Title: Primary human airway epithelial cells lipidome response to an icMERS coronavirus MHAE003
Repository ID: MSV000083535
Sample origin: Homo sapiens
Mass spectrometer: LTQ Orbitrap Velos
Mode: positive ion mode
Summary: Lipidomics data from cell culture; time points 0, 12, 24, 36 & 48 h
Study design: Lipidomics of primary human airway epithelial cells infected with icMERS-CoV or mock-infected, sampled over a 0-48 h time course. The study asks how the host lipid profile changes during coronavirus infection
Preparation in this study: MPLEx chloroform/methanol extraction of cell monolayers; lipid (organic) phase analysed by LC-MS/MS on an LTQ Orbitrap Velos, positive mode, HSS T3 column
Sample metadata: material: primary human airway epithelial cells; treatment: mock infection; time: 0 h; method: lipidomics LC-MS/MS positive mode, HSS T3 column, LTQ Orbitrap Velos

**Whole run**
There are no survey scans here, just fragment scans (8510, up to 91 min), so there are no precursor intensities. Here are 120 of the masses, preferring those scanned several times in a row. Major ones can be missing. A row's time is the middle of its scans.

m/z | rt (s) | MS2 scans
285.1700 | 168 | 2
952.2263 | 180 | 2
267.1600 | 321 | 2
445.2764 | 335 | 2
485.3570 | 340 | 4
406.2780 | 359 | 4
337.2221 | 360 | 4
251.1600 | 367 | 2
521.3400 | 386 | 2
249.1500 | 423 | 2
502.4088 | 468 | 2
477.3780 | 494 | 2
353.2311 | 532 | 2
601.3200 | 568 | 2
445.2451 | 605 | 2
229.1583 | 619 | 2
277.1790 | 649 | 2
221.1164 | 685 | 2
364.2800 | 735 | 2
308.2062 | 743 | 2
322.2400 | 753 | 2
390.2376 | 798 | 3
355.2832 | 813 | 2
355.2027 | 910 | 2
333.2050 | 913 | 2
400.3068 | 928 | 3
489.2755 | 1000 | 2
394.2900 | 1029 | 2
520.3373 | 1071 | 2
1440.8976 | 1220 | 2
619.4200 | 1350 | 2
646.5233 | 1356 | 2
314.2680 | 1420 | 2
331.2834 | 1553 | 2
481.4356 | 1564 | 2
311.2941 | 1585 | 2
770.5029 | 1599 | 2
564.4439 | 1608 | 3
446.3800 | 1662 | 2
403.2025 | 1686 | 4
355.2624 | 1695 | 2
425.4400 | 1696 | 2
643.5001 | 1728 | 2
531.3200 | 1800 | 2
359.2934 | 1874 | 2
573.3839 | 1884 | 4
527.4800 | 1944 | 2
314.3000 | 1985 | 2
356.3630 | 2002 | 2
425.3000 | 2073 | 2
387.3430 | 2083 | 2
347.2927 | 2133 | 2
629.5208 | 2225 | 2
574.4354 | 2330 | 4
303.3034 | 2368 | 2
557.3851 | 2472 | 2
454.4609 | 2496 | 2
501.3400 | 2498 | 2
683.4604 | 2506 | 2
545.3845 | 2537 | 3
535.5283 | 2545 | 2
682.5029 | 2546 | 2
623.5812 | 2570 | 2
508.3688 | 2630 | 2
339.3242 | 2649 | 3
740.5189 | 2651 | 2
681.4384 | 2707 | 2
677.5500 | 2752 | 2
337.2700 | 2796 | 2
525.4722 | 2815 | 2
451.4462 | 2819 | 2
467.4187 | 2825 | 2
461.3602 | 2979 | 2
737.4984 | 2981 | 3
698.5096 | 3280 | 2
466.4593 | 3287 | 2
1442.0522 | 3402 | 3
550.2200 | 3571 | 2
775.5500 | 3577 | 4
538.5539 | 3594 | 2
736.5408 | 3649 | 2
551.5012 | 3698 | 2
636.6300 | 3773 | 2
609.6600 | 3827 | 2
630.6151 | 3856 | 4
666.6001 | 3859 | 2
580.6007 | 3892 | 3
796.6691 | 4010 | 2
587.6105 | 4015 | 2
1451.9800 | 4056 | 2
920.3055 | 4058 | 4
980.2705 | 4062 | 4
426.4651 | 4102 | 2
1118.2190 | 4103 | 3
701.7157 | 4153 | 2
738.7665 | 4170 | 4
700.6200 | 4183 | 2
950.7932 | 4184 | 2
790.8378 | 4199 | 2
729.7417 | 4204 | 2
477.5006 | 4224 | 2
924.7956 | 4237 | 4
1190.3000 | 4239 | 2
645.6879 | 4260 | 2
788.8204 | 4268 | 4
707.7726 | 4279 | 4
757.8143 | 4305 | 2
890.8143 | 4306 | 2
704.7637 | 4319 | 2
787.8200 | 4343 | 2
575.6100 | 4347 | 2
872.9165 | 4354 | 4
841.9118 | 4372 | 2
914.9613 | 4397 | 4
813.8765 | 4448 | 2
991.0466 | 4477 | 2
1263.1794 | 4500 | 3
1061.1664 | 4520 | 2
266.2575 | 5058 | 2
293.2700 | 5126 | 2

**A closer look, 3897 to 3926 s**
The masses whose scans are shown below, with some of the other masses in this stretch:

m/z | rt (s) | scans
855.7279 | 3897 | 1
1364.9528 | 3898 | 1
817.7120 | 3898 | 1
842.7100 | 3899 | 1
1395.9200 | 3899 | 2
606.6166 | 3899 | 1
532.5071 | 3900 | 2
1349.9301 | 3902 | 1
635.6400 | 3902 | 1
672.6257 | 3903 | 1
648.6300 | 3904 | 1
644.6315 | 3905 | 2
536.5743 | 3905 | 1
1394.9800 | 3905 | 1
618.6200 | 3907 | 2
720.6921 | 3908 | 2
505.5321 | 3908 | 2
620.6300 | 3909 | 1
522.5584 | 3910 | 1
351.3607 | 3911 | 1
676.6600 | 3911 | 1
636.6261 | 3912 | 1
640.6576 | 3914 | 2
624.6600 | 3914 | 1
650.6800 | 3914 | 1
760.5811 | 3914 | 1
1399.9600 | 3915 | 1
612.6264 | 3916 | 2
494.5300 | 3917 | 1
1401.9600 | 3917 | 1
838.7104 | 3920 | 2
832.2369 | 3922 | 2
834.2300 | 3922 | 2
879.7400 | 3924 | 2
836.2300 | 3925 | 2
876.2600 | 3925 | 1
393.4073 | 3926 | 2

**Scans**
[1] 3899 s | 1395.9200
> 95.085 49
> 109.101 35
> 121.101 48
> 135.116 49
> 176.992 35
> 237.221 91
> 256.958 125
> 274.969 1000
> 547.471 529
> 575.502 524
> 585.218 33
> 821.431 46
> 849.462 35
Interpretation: Ion C75H138NaO17P2+, likely [M+Na]+ of C75H138O17P2; structure open. Confidence 0.82.
Annotated peaks:
  274.969 C3H10NaO9P2+
  256.958 C3H8NaO8P2+
  237.221 C16H29O+
  135.116 C10H15+
  121.101 C9H13+
  95.085 C7H11+

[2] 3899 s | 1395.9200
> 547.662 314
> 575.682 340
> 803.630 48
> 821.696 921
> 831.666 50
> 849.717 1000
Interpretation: Ion formula probably C75H138NaO17P2+. A better scan would help confirm this. Much of the strong signal is not assigned to this ion.

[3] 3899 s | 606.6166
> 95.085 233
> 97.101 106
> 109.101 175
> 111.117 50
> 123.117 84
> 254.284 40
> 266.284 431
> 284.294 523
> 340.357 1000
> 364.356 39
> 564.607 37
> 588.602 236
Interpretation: Tentatively the lipid Cer 40:0;O2 (C40H81NO3, [M+H-H2O]+). Confidence 0.60.
Annotated peaks:
  340.357 C22H46NO+
  284.294 C18H38NO+
  266.284 C18H36N+
  123.117 C9H15+
  111.117 C8H15+
  109.101 C8H13+
  97.101 C7H13+
  95.085 C7H11+

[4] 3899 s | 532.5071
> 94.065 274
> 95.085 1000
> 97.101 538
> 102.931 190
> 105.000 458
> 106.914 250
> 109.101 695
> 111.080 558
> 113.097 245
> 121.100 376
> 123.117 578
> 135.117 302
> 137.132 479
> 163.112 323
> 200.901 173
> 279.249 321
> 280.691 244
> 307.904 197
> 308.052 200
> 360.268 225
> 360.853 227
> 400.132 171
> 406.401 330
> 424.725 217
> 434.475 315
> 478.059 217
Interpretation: Ion formula probably C35H66NO2+. Confidence 0.63.
Annotated peaks:
  406.401 C27H52NO+
  163.112 C11H15O+
  137.132 C10H17+
  135.117 C10H15+
  123.117 C9H15+
  121.100 C9H13+
  113.097 C7H13O+
  111.080 C7H11O+
  109.101 C8H13+
  97.101 C7H13+
  95.085 C7H11+

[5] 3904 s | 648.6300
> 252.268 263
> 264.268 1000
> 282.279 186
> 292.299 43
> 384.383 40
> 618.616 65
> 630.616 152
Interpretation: Lipid: Cer 18:1;O2/24:1 (C42H81NO3, [M+H]+).
Annotated peaks:
  630.616 C42H80NO2+ loss of H2O
  618.616 C41H80NO2+ loss of CH2O
  292.299 C20H38N+
  282.279 C18H36NO+
  264.268 C18H34N+
  252.268 C17H34N+

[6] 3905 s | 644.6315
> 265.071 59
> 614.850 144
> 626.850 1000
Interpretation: Ion formula C43H82NO2+; adduct and structure open. A better scan would help confirm this. Much of the strong signal is not assigned to this ion.

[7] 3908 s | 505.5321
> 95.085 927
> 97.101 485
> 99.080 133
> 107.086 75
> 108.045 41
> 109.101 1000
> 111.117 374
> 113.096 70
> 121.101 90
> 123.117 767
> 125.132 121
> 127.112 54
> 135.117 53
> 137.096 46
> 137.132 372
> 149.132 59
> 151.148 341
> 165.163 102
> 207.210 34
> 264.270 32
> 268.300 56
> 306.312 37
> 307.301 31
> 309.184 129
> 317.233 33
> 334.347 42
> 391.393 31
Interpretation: Ion C35H69O+, likely [M+H]+ of C35H68O; structure open. Confidence 0.84.
Possible structures for C35H68O [M+H]+ (probability):
  pentatriacont-26-en-2-one, CCCCCCCCC=CCCCCCCCCCCCCCCCCCCCCCCCC(C)=O: 7%
  pentatriacont-9-en-18-one, CCCCCCCCC=CCCCCCCCC(=O)CCCCCCCCCCCCCCCCC: 6%
  none of these: 87%
Annotated peaks:
  165.163 C12H21+
  151.148 C11H19+
  149.132 C11H17+
  137.132 C10H17+
  135.117 C10H15+
  127.112 C8H15O+
  125.132 C9H17+
  123.117 C9H15+
  121.101 C9H13+
  113.096 C7H13O+
  111.117 C8H15+
  109.101 C8H13+
  107.086 C8H11+
  99.080 C6H11O+
  97.101 C7H13+
  95.085 C7H11+

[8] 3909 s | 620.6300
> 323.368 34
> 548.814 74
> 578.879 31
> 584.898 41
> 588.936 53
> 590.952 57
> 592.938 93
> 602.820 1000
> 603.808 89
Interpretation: Likely inorganic or metal-containing ion. A better scan would help confirm this. Confidence 0.78.

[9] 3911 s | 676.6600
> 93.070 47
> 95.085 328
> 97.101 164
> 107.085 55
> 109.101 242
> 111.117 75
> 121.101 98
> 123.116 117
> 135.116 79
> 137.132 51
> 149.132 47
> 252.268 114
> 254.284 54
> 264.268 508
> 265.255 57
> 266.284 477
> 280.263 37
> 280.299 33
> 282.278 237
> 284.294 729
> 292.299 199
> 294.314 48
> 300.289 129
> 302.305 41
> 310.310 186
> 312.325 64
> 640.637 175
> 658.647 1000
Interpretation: Lipid: Cer 44:2;O2 (C44H85NO3, [M+H]+).
Annotated peaks:
  658.647 C44H84NO2+ loss of H2O
  640.637 C44H82NO+ loss of 2 H2O
  312.325 C20H42NO+
  310.310 C20H40NO+
  302.305 C18H40NO2+
  300.289 C18H38NO2+
  294.314 C20H40N+
  292.299 C20H38N+
  284.294 C18H38NO+
  282.278 C18H36NO+
  266.284 C18H36N+
  264.268 C18H34N+
  254.284 C17H36N+
  252.268 C17H34N+
  149.132 C11H17+
  137.132 C10H17+
  135.116 C10H15+
  123.116 C9H15+
  121.101 C9H13+
  111.117 C8H15+
  109.101 C8H13+
  107.085 C8H11+
  97.101 C7H13+
  95.085 C7H11+
  93.070 C7H9+

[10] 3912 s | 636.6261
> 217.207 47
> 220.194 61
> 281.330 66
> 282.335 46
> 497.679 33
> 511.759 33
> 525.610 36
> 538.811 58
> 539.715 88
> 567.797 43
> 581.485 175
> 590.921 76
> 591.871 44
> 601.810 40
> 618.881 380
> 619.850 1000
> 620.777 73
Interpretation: Ion formula probably C41H82NO3+. A better scan would help confirm this.

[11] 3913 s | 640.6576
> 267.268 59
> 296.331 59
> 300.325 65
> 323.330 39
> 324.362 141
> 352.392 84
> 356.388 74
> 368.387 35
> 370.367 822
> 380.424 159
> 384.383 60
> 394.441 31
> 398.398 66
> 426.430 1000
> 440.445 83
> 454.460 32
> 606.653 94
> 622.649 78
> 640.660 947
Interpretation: Ion formula probably C41H86NO3+. Confidence 0.81.
Annotated peaks:
  640.660 C41H86NO3+ (precursor)
  622.649 C41H84NO2+ loss of H2O
  440.445 C28H58NO2+
  426.430 C27H56NO2+
  398.398 C25H52NO2+
  384.383 C24H50NO2+
  380.424 C26H54N+
  370.367 C23H48NO2+
  356.388 C23H50NO+
  352.392 C24H50N+
  324.362 C22H46N+
  300.325 C19H42NO+
  296.331 C20H42N+
  267.268 C18H35O+

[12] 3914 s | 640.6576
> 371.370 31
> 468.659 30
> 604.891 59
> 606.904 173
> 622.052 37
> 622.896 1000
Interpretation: Ion formula probably C41H86NO3+. A better scan would help confirm this. Much of the strong signal is not assigned to this ion.

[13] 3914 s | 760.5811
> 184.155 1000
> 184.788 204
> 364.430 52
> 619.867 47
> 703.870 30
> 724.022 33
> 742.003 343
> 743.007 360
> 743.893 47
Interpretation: Ion formula probably C42H83NO8P+. Much of the strong signal is not assigned to this ion.

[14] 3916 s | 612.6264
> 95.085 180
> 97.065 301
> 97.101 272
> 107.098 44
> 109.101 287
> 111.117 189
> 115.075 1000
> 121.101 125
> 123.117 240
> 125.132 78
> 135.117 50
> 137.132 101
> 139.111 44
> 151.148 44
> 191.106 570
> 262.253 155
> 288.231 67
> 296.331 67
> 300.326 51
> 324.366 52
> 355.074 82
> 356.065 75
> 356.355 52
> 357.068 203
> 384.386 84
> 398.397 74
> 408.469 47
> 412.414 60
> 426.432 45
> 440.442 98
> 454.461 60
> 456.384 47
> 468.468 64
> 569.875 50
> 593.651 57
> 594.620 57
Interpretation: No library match. Tentative formulas, best first: C39H82NO3+, score 0.48. By mass alone: 137.132 C10H17+, 125.132 C9H17+, 123.117 C9H15+, 121.101 C9H13+, 111.117 C8H15+, 109.101 C8H13+, 97.101 C7H13+, 95.085 C7H11+.

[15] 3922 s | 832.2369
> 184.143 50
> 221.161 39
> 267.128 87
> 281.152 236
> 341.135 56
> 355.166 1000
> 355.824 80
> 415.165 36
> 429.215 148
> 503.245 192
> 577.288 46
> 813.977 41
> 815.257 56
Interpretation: Likely siloxane background ion. A better scan would help confirm this. Confidence 0.93.

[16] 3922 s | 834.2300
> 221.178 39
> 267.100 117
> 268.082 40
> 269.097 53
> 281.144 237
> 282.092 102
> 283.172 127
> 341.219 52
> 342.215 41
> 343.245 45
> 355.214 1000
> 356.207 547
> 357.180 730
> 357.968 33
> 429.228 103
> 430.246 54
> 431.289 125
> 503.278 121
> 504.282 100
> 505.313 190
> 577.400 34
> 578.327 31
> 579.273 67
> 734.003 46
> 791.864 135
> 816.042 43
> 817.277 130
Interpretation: Likely siloxane background ion. A better scan would help confirm this. Confidence 0.93.

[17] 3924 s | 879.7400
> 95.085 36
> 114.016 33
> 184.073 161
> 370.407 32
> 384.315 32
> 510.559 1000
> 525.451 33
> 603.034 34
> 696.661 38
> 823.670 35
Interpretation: Ion formula probably C57H99O6+.

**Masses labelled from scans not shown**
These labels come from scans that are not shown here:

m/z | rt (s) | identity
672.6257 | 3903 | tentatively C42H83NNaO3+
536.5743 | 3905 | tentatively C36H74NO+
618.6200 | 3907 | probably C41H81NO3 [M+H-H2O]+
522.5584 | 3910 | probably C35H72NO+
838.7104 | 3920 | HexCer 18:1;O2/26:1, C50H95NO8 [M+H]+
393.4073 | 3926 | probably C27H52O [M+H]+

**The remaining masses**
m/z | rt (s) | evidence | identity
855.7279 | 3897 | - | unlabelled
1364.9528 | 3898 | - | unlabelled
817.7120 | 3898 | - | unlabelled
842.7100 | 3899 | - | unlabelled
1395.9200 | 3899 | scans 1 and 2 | probably C75H138O17P2 [M+Na]+
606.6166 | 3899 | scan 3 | tentatively Cer 40:0;O2, C40H81NO3 [M+H-H2O]+
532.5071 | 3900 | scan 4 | tentatively C35H66NO2+
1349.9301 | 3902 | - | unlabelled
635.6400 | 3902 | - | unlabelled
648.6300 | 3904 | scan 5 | Cer 18:1;O2/24:1, C42H81NO3 [M+H]+
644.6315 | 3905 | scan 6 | probably C43H82NO2+ (the spectrum may be mixed)
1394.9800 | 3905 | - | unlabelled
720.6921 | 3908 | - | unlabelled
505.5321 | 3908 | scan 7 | probably C35H68O [M+H]+
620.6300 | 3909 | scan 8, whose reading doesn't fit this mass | unlabelled
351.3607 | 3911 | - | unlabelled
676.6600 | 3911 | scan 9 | Cer 44:2;O2, C44H85NO3 [M+H]+
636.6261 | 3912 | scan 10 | tentatively C41H82NO3+
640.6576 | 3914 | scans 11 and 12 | tentatively C41H86NO3+
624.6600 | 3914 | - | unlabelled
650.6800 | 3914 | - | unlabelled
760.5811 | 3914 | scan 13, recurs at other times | tentatively C42H83NO8P+ (the spectrum may be mixed) (perhaps background, or a peak's tail)
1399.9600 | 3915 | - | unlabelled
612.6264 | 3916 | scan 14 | unlabelled
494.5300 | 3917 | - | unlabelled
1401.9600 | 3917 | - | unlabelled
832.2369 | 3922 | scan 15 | probably a siloxane background ion
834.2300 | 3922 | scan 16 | probably a siloxane background ion
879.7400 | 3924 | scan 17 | tentatively C57H99O6+
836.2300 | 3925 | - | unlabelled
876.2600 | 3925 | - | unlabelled